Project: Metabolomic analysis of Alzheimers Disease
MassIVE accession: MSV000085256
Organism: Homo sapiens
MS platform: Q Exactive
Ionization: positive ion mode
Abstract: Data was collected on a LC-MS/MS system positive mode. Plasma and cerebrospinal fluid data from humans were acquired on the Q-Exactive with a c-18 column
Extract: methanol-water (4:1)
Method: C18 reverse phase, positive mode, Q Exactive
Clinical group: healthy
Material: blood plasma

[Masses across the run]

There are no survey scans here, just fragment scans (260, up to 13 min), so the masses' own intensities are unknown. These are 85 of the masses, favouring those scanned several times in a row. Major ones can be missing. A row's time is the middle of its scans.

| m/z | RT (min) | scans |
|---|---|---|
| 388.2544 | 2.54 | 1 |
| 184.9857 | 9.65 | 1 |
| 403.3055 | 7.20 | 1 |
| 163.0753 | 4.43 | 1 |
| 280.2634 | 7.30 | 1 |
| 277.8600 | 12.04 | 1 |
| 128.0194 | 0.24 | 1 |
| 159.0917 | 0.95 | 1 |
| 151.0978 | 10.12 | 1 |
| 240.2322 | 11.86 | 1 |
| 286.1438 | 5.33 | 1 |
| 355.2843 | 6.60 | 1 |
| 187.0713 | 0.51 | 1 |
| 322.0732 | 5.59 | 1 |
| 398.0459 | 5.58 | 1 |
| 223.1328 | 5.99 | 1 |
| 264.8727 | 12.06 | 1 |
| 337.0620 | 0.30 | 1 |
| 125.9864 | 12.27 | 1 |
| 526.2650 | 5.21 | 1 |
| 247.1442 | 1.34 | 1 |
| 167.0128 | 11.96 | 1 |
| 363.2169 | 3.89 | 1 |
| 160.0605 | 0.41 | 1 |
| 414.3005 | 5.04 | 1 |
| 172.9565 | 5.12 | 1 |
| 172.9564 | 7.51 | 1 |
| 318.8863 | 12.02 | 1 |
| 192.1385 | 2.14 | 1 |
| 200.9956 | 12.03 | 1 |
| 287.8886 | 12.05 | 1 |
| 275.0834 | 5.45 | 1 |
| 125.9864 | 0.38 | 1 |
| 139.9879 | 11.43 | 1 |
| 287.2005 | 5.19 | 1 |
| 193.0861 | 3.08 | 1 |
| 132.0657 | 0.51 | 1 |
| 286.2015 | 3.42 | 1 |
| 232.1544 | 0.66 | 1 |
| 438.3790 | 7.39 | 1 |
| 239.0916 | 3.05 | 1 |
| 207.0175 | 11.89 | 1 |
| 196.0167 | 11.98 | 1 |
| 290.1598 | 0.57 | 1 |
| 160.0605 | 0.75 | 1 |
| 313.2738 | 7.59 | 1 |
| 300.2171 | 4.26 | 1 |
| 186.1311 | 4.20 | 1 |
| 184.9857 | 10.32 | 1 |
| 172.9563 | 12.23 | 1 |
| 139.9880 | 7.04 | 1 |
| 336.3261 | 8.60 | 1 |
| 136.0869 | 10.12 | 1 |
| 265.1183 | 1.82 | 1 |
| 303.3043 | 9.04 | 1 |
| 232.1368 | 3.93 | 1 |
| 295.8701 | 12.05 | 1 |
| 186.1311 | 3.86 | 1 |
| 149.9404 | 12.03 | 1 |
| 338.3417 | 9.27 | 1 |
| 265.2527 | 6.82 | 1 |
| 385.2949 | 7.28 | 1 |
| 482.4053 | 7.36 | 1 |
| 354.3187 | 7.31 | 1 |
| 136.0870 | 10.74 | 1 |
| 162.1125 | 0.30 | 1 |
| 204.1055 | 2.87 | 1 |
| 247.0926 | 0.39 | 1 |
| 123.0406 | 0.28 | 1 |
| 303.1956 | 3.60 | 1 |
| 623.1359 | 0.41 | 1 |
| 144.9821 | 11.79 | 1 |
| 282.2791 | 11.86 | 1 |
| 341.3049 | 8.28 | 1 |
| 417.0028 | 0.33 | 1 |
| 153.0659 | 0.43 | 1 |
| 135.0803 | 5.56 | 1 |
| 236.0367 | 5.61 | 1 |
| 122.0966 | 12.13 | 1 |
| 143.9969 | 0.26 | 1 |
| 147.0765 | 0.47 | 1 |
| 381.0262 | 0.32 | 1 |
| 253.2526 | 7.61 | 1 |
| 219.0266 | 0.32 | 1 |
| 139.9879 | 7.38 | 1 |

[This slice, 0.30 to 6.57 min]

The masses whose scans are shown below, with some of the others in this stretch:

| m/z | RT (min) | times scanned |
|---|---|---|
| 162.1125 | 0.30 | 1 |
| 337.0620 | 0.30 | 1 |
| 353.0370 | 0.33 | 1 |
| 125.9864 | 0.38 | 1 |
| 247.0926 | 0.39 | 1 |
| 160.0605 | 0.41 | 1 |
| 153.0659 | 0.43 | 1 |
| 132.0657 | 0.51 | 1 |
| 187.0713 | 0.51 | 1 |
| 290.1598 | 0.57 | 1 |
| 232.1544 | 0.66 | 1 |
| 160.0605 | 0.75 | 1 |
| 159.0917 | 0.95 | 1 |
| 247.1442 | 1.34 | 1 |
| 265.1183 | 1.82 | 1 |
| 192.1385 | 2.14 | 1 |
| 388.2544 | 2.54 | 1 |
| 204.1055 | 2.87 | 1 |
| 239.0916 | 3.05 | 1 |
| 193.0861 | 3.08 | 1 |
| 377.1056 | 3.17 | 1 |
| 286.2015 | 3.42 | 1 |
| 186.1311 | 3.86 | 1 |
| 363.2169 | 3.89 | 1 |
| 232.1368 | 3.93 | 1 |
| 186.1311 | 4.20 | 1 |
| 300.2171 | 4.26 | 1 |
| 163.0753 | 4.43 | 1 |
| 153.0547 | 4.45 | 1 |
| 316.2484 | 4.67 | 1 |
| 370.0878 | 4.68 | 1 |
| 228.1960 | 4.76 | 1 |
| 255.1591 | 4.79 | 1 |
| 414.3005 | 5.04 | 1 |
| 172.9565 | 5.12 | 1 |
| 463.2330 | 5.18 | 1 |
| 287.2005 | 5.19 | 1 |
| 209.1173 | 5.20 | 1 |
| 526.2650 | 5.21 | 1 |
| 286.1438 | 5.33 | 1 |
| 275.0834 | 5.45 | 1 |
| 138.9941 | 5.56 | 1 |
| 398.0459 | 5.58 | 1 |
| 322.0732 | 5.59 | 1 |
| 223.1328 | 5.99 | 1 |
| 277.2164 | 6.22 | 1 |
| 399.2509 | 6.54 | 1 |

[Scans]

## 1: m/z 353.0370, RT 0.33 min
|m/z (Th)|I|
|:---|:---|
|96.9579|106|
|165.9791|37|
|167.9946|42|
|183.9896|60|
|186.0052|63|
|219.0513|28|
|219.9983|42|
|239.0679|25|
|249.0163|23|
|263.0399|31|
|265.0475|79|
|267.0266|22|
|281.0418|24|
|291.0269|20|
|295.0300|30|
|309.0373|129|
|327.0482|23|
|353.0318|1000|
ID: Reads as metal adduct ion. (p = 0.65)

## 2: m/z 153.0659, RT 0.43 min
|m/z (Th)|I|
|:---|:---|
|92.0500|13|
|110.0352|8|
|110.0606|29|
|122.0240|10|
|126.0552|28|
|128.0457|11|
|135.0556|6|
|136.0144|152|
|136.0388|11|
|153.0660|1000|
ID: Ion formula C7H9N2O2+; adduct and structure open.

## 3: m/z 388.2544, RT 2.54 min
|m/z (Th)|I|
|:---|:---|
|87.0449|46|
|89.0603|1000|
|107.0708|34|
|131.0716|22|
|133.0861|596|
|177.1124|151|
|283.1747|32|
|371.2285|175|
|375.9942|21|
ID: [M+NH4]+ of C16H34O9, probably Octaethylene glycol, OCCOCCOCCOCCOCCOCCOCCOCCO. (p = 0.90). Class: Organooxygen compounds.
Annotated peaks:
- m/z 87.0449 C4H7O2+
- m/z 89.0603 C4H9O2+ from *CCOCCO
- m/z 133.0861 C6H13O3+ from *CCOCCOCCO
- m/z 177.1124 C8H17O4+ from *CCOCCOCCOCCO
- m/z 371.2285 C16H35O9+ (loss of NH3)
Ranked candidates for C16H34O9 [M+NH4]+:
- Octaethylene glycol, OCCOCCOCCOCCOCCOCCOCCOCCO: 90%
- other: 10%

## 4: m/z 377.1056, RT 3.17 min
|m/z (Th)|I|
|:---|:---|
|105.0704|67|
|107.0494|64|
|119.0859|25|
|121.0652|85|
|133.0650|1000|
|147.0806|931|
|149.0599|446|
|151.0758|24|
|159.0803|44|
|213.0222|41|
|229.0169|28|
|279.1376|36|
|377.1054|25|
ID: Best ion formula, uncertain: C19H21O6S+. (p = 0.87).
Annotated peaks:
- m/z 105.0704 C8H9+
- m/z 107.0494 C7H7O+
- m/z 121.0652 C8H9O+
- m/z 133.0650 C9H9O+
- m/z 147.0806 C10H11O+
- m/z 149.0599 C9H9O2+
- m/z 159.0803 C11H11O+
- m/z 213.0222 C9H9O4S+ (loss of C10H12O2)
- m/z 377.1054 C19H21O6S+ (precursor)

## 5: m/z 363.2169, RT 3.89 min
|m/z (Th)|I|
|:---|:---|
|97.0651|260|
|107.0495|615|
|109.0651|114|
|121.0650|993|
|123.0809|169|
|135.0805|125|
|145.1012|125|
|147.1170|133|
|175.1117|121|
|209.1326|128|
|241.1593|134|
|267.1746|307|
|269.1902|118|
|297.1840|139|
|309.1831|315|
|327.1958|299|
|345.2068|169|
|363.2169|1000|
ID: [M+H]+ of C21H30O5, probably Hydrocortisone, CC12CCC(=O)C=C1CCC1C2C(O)CC2(C)C1CCC2(O)C(=O)CO. (p = 0.73). Class: Steroids and steroid derivatives.
Annotated peaks:
- m/z 97.0651 C6H9O+
- m/z 107.0495 C7H7O+
- m/z 109.0651 C7H9O+
- m/z 121.0650 C8H9O+
- m/z 123.0809 C8H11O+
- m/z 135.0805 C9H11O+
- m/z 145.1012 C11H13+
- m/z 147.1170 C11H15+
- m/z 175.1117 C12H15O+ (loss of C9H16O4)
- m/z 241.1593 C17H21O+ (loss of C4H10O4)
- m/z 267.1746 C19H23O+
- m/z 269.1902 C19H25O+ (loss of C2H6O4)
- m/z 327.1958 C21H27O3+ (loss of 2 H2O)
- m/z 345.2068 C21H29O4+ (loss of H2O)
- m/z 363.2169 C21H31O5+ (precursor)
Ranked candidates for C21H30O5 [M+H]+:
- Hydrocortisone, CC12CCC(=O)C=C1CCC1C2C(O)CC2(C)C1CCC2(O)C(=O)CO: 73%
- CC12CCC(=O)C=C1CCC1(O)C2CCC2(C)C1CCC2(O)C(=O)CO: 4%
- other: 23%

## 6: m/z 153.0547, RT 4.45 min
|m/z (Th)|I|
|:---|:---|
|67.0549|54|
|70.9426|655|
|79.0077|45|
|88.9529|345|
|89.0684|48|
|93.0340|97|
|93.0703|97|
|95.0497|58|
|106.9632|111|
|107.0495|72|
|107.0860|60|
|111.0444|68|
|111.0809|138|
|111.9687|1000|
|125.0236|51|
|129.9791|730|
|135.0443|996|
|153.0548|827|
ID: Ion C8H9O3+, likely [M+H]+ of C8H8O3; structure open. Some main peaks are unassigned, so the spectrum may be mixed.

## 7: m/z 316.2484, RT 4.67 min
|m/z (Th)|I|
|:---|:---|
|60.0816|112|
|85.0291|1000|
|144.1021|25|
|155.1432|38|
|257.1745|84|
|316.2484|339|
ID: Lipid CAR 10:0 (C17H33NO4, [M+H]+), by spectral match. Branching and the place of the chain on the backbone are not determined.
Annotated peaks:
- m/z 60.0816 C3H10N+
- m/z 85.0291 C4H5O2+
- m/z 144.1021 C7H14NO2+ (loss of C10H20O2)
- m/z 155.1432 C10H19O+ (loss of C7H15NO3)
- m/z 316.2484 C17H34NO4+ (precursor)

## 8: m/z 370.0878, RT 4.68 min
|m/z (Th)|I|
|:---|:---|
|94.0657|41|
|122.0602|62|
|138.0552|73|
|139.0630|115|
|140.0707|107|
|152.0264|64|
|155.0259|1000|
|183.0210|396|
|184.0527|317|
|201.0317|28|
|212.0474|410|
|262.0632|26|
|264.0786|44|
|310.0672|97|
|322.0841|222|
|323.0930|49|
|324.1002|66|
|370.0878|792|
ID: Ion C17H21ClNO4S+, likely [M+H]+ of C17H20ClNO4S; structure open. (p = 0.76). Class: Carboxylic acids and derivatives.
Annotated peaks:
- m/z 94.0657 C6H8N+
- m/z 122.0602 C7H8NO+
- m/z 138.0552 C7H8NO2+
- m/z 139.0630 C7H9NO2+•
- m/z 140.0707 C7H10NO2+
- m/z 152.0264 C8H7ClN+
- m/z 155.0259 C8H8ClO+
- m/z 183.0210 C9H8ClO2+ (loss of C8H13NO2S)
- m/z 184.0527 C9H11ClNO+ (loss of C8H10O3S)
- m/z 212.0474 C10H11ClNO2+ (loss of C7H10O2S)
- m/z 264.0786 C14H15ClNO2+ (loss of C3H6O2S)
- m/z 310.0672 C15H17ClNO2S+ (loss of C2H4O2)
- m/z 322.0841 C16H17ClNO4+ (loss of CH4S)
- m/z 324.1002 C16H19ClNO4+ (loss of CH2S)
- m/z 370.0878 C17H21ClNO4S+ (precursor)
Ranked candidates for C17H20ClNO4S [M+H]+:
- COC(=O)C(c1ccccc1Cl)N1CCC(SC)C(=CC(=O)O)C1 (in silico): 17%
- other: 83%

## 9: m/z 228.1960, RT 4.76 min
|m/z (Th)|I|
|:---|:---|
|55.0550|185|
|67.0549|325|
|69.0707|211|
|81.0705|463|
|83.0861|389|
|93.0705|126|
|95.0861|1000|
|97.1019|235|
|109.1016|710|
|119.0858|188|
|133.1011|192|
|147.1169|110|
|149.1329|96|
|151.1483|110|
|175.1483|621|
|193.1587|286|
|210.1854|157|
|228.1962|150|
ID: Ion formula C13H26NO2+; adduct and structure open. (p = 1.00).
Annotated peaks:
- m/z 55.0550 C4H7+ (loss of C9H19NO2)
- m/z 67.0549 C5H7+ (loss of C8H19NO2)
- m/z 69.0707 C5H9+ (loss of C8H17NO2)
- m/z 81.0705 C6H9+ (loss of C7H17NO2)
- m/z 83.0861 C6H11+ (loss of C7H15NO2)
- m/z 93.0705 C7H9+
- m/z 95.0861 C7H11+ (loss of C6H15NO2)
- m/z 97.1019 C7H13+ (loss of C6H13NO2)
- m/z 109.1016 C8H13+ (loss of C5H13NO2)
- m/z 119.0858 C9H11+
- m/z 133.1011 C10H13+
- m/z 147.1169 C11H15+
- m/z 149.1329 C11H17+
- m/z 151.1483 C11H19+ (loss of C2H7NO2)
- m/z 175.1483 C13H19+ (loss of 2 H2O + NH3)
- m/z 193.1587 C13H21O+ (loss of H2O + NH3)
- m/z 210.1854 C13H24NO+ (loss of H2O)
- m/z 228.1962 C13H26NO2+ (precursor)

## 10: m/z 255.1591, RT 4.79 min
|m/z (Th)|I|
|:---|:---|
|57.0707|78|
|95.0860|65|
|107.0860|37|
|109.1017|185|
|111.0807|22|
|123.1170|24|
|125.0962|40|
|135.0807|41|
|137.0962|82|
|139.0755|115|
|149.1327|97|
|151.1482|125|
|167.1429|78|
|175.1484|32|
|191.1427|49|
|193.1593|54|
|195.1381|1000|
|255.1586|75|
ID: Ion C14H23O4+, likely [M+H]+ of C14H22O4; structure open. (p = 0.91).
Annotated peaks:
- m/z 57.0707 C4H9+ (loss of C10H14O4)
- m/z 95.0860 C7H11+ (loss of C7H12O4)
- m/z 109.1017 C8H13+ (loss of C6H10O4)
- m/z 125.0962 C8H13O+ (loss of C6H10O3)
- m/z 135.0807 C9H11O+ (loss of C5H12O3)
- m/z 137.0962 C9H13O+ (loss of C5H10O3)
- m/z 139.0755 C8H11O2+ (loss of C6H12O2)
- m/z 149.1327 C11H17+ (loss of C3H6O4)
- m/z 151.1482 C11H19+ (loss of C3H4O4)
- m/z 167.1429 C11H19O+ (loss of C3H4O3)
- m/z 191.1427 C13H19O+ (loss of CH2O2 + H2O)
- m/z 193.1593 C13H21O+ (loss of CH2O3)
- m/z 195.1381 C12H19O2+ (loss of C2H4O2)
- m/z 255.1586 C14H23O4+ (precursor)

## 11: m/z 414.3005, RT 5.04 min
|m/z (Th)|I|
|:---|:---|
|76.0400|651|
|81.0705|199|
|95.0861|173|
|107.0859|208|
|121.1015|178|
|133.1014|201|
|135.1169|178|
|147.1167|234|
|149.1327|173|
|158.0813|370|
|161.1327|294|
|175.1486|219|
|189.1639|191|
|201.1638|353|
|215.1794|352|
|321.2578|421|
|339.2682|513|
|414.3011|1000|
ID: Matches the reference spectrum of Glycoursodeoxycholic acid. Formula C26H43NO5, ion [M+H-2H2O]+, structure CC(CCC(=O)NCC(=O)O)C1CCC2C3C(O)CC4CC(O)CCC4(C)C3CCC12C.
Annotated peaks:
- m/z 76.0400 C2H6NO2+
- m/z 81.0705 C6H9+
- m/z 95.0861 C7H11+
- m/z 107.0859 C8H11+
- m/z 121.1015 C9H13+
- m/z 133.1014 C10H13+
- m/z 135.1169 C10H15+
- m/z 147.1167 C11H15+
- m/z 149.1327 C11H17+
- m/z 158.0813 C7H12NO3+ from *C(C)CCC(=O)NCC(=O)O
- m/z 161.1327 C12H17+
- m/z 175.1486 C13H19+
- m/z 189.1639 C14H21+
- m/z 201.1638 C15H21+
- m/z 215.1794 C16H23+ (loss of C10H17NO3)
- m/z 321.2578 C24H33+ (loss of C2H7NO3)
- m/z 414.3011 C26H40NO3+ (precursor)

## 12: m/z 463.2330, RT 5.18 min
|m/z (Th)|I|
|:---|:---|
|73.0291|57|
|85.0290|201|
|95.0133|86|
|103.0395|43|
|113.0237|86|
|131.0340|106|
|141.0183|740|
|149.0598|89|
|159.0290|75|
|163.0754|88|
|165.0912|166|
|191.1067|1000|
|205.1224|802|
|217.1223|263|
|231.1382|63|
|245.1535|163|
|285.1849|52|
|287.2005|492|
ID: Ion formula C25H35O8+; adduct and structure open. (p = 0.98).
Annotated peaks:
- m/z 73.0291 C3H5O2+
- m/z 85.0290 C4H5O2+
- m/z 95.0133 C5H3O2+
- m/z 103.0395 C4H7O3+
- m/z 113.0237 C5H5O3+
- m/z 131.0340 C5H7O4+
- m/z 141.0183 C6H5O4+
- m/z 149.0598 C9H9O2+
- m/z 159.0290 C6H7O5+
- m/z 163.0754 C10H11O2+
- m/z 165.0912 C10H13O2+
- m/z 191.1067 C12H15O2+
- m/z 205.1224 C13H17O2+
- m/z 217.1223 C14H17O2+
- m/z 231.1382 C15H19O2+
- m/z 245.1535 C16H21O2+
- m/z 285.1849 C19H25O2+ (loss of C6H10O6)
- m/z 287.2005 C19H27O2+ (loss of C6H8O6)

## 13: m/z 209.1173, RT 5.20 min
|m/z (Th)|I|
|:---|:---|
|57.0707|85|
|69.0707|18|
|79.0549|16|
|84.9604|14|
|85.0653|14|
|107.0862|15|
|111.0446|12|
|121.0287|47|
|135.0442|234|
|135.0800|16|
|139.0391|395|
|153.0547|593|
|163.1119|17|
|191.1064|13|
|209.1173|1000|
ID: Ion formula C12H17O3+; adduct and structure open. (p = 1.00).
Annotated peaks:
- m/z 57.0707 C4H9+ (loss of C8H8O3)
- m/z 121.0287 C7H5O2+ (loss of C5H12O)
- m/z 135.0442 C8H7O2+ (loss of C4H10O)
- m/z 139.0391 C7H7O3+ (loss of C5H10)
- m/z 153.0547 C8H9O3+ (loss of C4H8)
- m/z 209.1173 C12H17O3+ (precursor)

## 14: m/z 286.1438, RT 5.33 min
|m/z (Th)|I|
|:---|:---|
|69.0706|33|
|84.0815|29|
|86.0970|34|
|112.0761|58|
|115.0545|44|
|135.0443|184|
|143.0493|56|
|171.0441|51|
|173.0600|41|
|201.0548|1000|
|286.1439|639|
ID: C17H19NO3, seen as [M+H]+. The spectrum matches Piperine, O=C(C=CC=Cc1ccc2c(c1)OCO2)N1CCCCC1 (MSI level 2).
Annotated peaks:
- m/z 69.0706 C5H9+
- m/z 84.0815 C5H10N+ tetrahydropyridinium (piperidine type)
- m/z 86.0970 C5H12N+ from *N1CCCCC1
- m/z 112.0761 C6H10NO+ from *C(=O)N1CCCCC1
- m/z 115.0545 C9H7+ (loss of C8H13NO3)
- m/z 135.0443 C8H7O2+ (loss of C9H13NO)
- m/z 143.0493 C10H7O+ (loss of C7H13NO2)
- m/z 171.0441 C11H7O2+ (loss of C6H13NO)
- m/z 173.0600 C11H9O2+ from *C=CC=Cc1ccc2c(c1)OCO2
- m/z 201.0548 C12H9O3+ from *C(=O)C=CC=Cc1ccc2c(c1)OCO2
- m/z 286.1439 C17H20NO3+ (precursor)

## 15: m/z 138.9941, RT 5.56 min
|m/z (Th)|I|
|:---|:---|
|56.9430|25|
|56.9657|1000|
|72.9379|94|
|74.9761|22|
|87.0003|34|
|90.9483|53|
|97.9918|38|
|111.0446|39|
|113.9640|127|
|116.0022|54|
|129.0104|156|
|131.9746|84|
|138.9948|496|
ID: Ion formula C7H4ClO+; adduct and structure open. May be an in-source fragment. Some main peaks are unassigned, so the spectrum may be mixed.

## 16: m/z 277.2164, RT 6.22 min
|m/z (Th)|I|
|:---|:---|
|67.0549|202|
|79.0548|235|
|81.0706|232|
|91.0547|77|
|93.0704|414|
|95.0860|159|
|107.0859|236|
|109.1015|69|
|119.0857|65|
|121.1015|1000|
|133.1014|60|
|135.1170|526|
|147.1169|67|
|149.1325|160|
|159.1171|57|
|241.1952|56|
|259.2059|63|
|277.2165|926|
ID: Ion formula C18H29O2+; adduct and structure open. (p = 1.00). Class: Fatty Acyls.
Annotated peaks:
- m/z 67.0549 C5H7+
- m/z 79.0548 C6H7+ (loss of C12H22O2)
- m/z 81.0706 C6H9+ (loss of C12H20O2)
- m/z 91.0547 C7H7+ (loss of C11H22O2)
- m/z 93.0704 C7H9+ (loss of C11H20O2)
- m/z 95.0860 C7H11+ (loss of C11H18O2)
- m/z 107.0859 C8H11+ (loss of C10H18O2)
- m/z 109.1015 C8H13+ (loss of C10H16O2)
- m/z 119.0857 C9H11+ (loss of C9H18O2)
- m/z 121.1015 C9H13+ (loss of C9H16O2)
- m/z 133.1014 C10H13+ (loss of C8H16O2)
- m/z 135.1170 C10H15+ (loss of C8H14O2)
- m/z 147.1169 C11H15+ (loss of C7H14O2)
- m/z 149.1325 C11H17+ (loss of C7H12O2)
- m/z 159.1171 C12H15+ (loss of C6H14O2)
- m/z 241.1952 C18H25+ (loss of 2 H2O)
- m/z 259.2059 C18H27O+ (loss of H2O)
- m/z 277.2165 C18H29O2+ (precursor)

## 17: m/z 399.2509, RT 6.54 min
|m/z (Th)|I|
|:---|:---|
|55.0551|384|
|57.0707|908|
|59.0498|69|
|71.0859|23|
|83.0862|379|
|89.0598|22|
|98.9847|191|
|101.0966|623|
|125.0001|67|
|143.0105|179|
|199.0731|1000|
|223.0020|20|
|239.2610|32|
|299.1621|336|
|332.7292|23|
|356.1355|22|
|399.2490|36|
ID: [M+H]+ of C18H39O7P: Tri(butoxyethyl)phosphate, CCCCOCCOP(=O)(OCCOCCCC)OCCOCCCC. (p = 0.97).
Annotated peaks:
- m/z 55.0551 C4H7+
- m/z 57.0707 C4H9+ from *CCCC
- m/z 59.0498 C3H7O+
- m/z 83.0862 C6H11+
- m/z 98.9847 H4O4P+
- m/z 101.0966 C6H13O+ from *CCOCCCC
- m/z 125.0001 C2H6O4P+
- m/z 143.0105 C2H8O5P+
- m/z 199.0731 C6H16O5P+
- m/z 299.1621 C12H28O6P+ from *OP(=O)(OCCOCCCC)OCCOCCCC
- m/z 399.2490 C18H40O7P+ (precursor)
Ranked candidates for C18H39O7P [M+H]+:
- Tri(butoxyethyl)phosphate, CCCCOCCOP(=O)(OCCOCCCC)OCCOCCCC: 97%
- other: 3%

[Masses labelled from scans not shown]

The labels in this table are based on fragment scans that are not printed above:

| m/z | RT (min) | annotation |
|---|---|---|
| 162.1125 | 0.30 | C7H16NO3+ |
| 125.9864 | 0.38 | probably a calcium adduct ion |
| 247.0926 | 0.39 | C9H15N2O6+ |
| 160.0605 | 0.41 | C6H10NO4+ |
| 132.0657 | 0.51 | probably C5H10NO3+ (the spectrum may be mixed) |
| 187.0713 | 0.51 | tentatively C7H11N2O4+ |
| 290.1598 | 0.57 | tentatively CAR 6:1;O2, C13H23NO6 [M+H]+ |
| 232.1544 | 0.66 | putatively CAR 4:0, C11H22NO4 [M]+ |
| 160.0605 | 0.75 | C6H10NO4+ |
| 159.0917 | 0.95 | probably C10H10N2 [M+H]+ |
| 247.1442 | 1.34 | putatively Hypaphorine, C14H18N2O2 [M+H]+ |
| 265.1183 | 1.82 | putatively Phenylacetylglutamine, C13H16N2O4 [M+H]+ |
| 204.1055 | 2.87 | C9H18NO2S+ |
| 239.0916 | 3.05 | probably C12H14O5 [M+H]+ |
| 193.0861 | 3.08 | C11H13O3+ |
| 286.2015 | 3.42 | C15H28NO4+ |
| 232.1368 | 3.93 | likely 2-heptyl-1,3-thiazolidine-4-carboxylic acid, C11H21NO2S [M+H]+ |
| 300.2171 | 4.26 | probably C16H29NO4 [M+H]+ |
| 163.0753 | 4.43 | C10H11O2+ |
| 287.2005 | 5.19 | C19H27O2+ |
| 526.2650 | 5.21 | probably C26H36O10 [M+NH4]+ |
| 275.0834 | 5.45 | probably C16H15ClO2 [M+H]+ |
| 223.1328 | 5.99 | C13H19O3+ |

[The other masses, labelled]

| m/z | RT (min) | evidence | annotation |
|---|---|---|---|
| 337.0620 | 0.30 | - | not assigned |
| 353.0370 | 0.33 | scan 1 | probably a metal adduct ion |
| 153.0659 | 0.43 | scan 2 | probably C7H9N2O2+ |
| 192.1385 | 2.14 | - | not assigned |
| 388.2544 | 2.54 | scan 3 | likely Octaethylene glycol, C16H34O9 [M+NH4]+, usually a lab contaminant |
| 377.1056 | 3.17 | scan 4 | tentatively C19H21O6S+ |
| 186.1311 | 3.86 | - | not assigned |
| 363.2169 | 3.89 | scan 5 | likely Hydrocortisone, C21H30O5 [M+H]+ |
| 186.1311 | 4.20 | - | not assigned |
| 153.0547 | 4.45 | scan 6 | probably C8H8O3 [M+H]+ (the spectrum may be mixed) |
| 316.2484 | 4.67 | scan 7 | putatively CAR 10:0, C17H33NO4 [M+H]+ |
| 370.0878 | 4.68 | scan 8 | probably C17H20ClNO4S [M+H]+ |
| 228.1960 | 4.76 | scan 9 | C13H26NO2+ |
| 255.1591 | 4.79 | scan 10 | probably C14H22O4 [M+H]+ |
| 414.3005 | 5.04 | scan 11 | putatively Glycoursodeoxycholic acid, C26H43NO5 [M+H-2H2O]+ |
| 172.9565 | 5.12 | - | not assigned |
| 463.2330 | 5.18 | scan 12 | C25H35O8+ |
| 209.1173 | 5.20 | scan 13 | C12H17O3+ |
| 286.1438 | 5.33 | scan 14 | putatively Piperine, C17H19NO3 [M+H]+ |
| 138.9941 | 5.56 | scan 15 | probably C7H4ClO+ (the spectrum may be mixed) |
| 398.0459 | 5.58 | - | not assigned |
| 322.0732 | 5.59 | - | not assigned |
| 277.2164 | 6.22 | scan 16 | C18H29O2+ |
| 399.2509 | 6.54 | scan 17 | Tri(butoxyethyl)phosphate, C18H39O7P [M+H]+, usually a lab contaminant |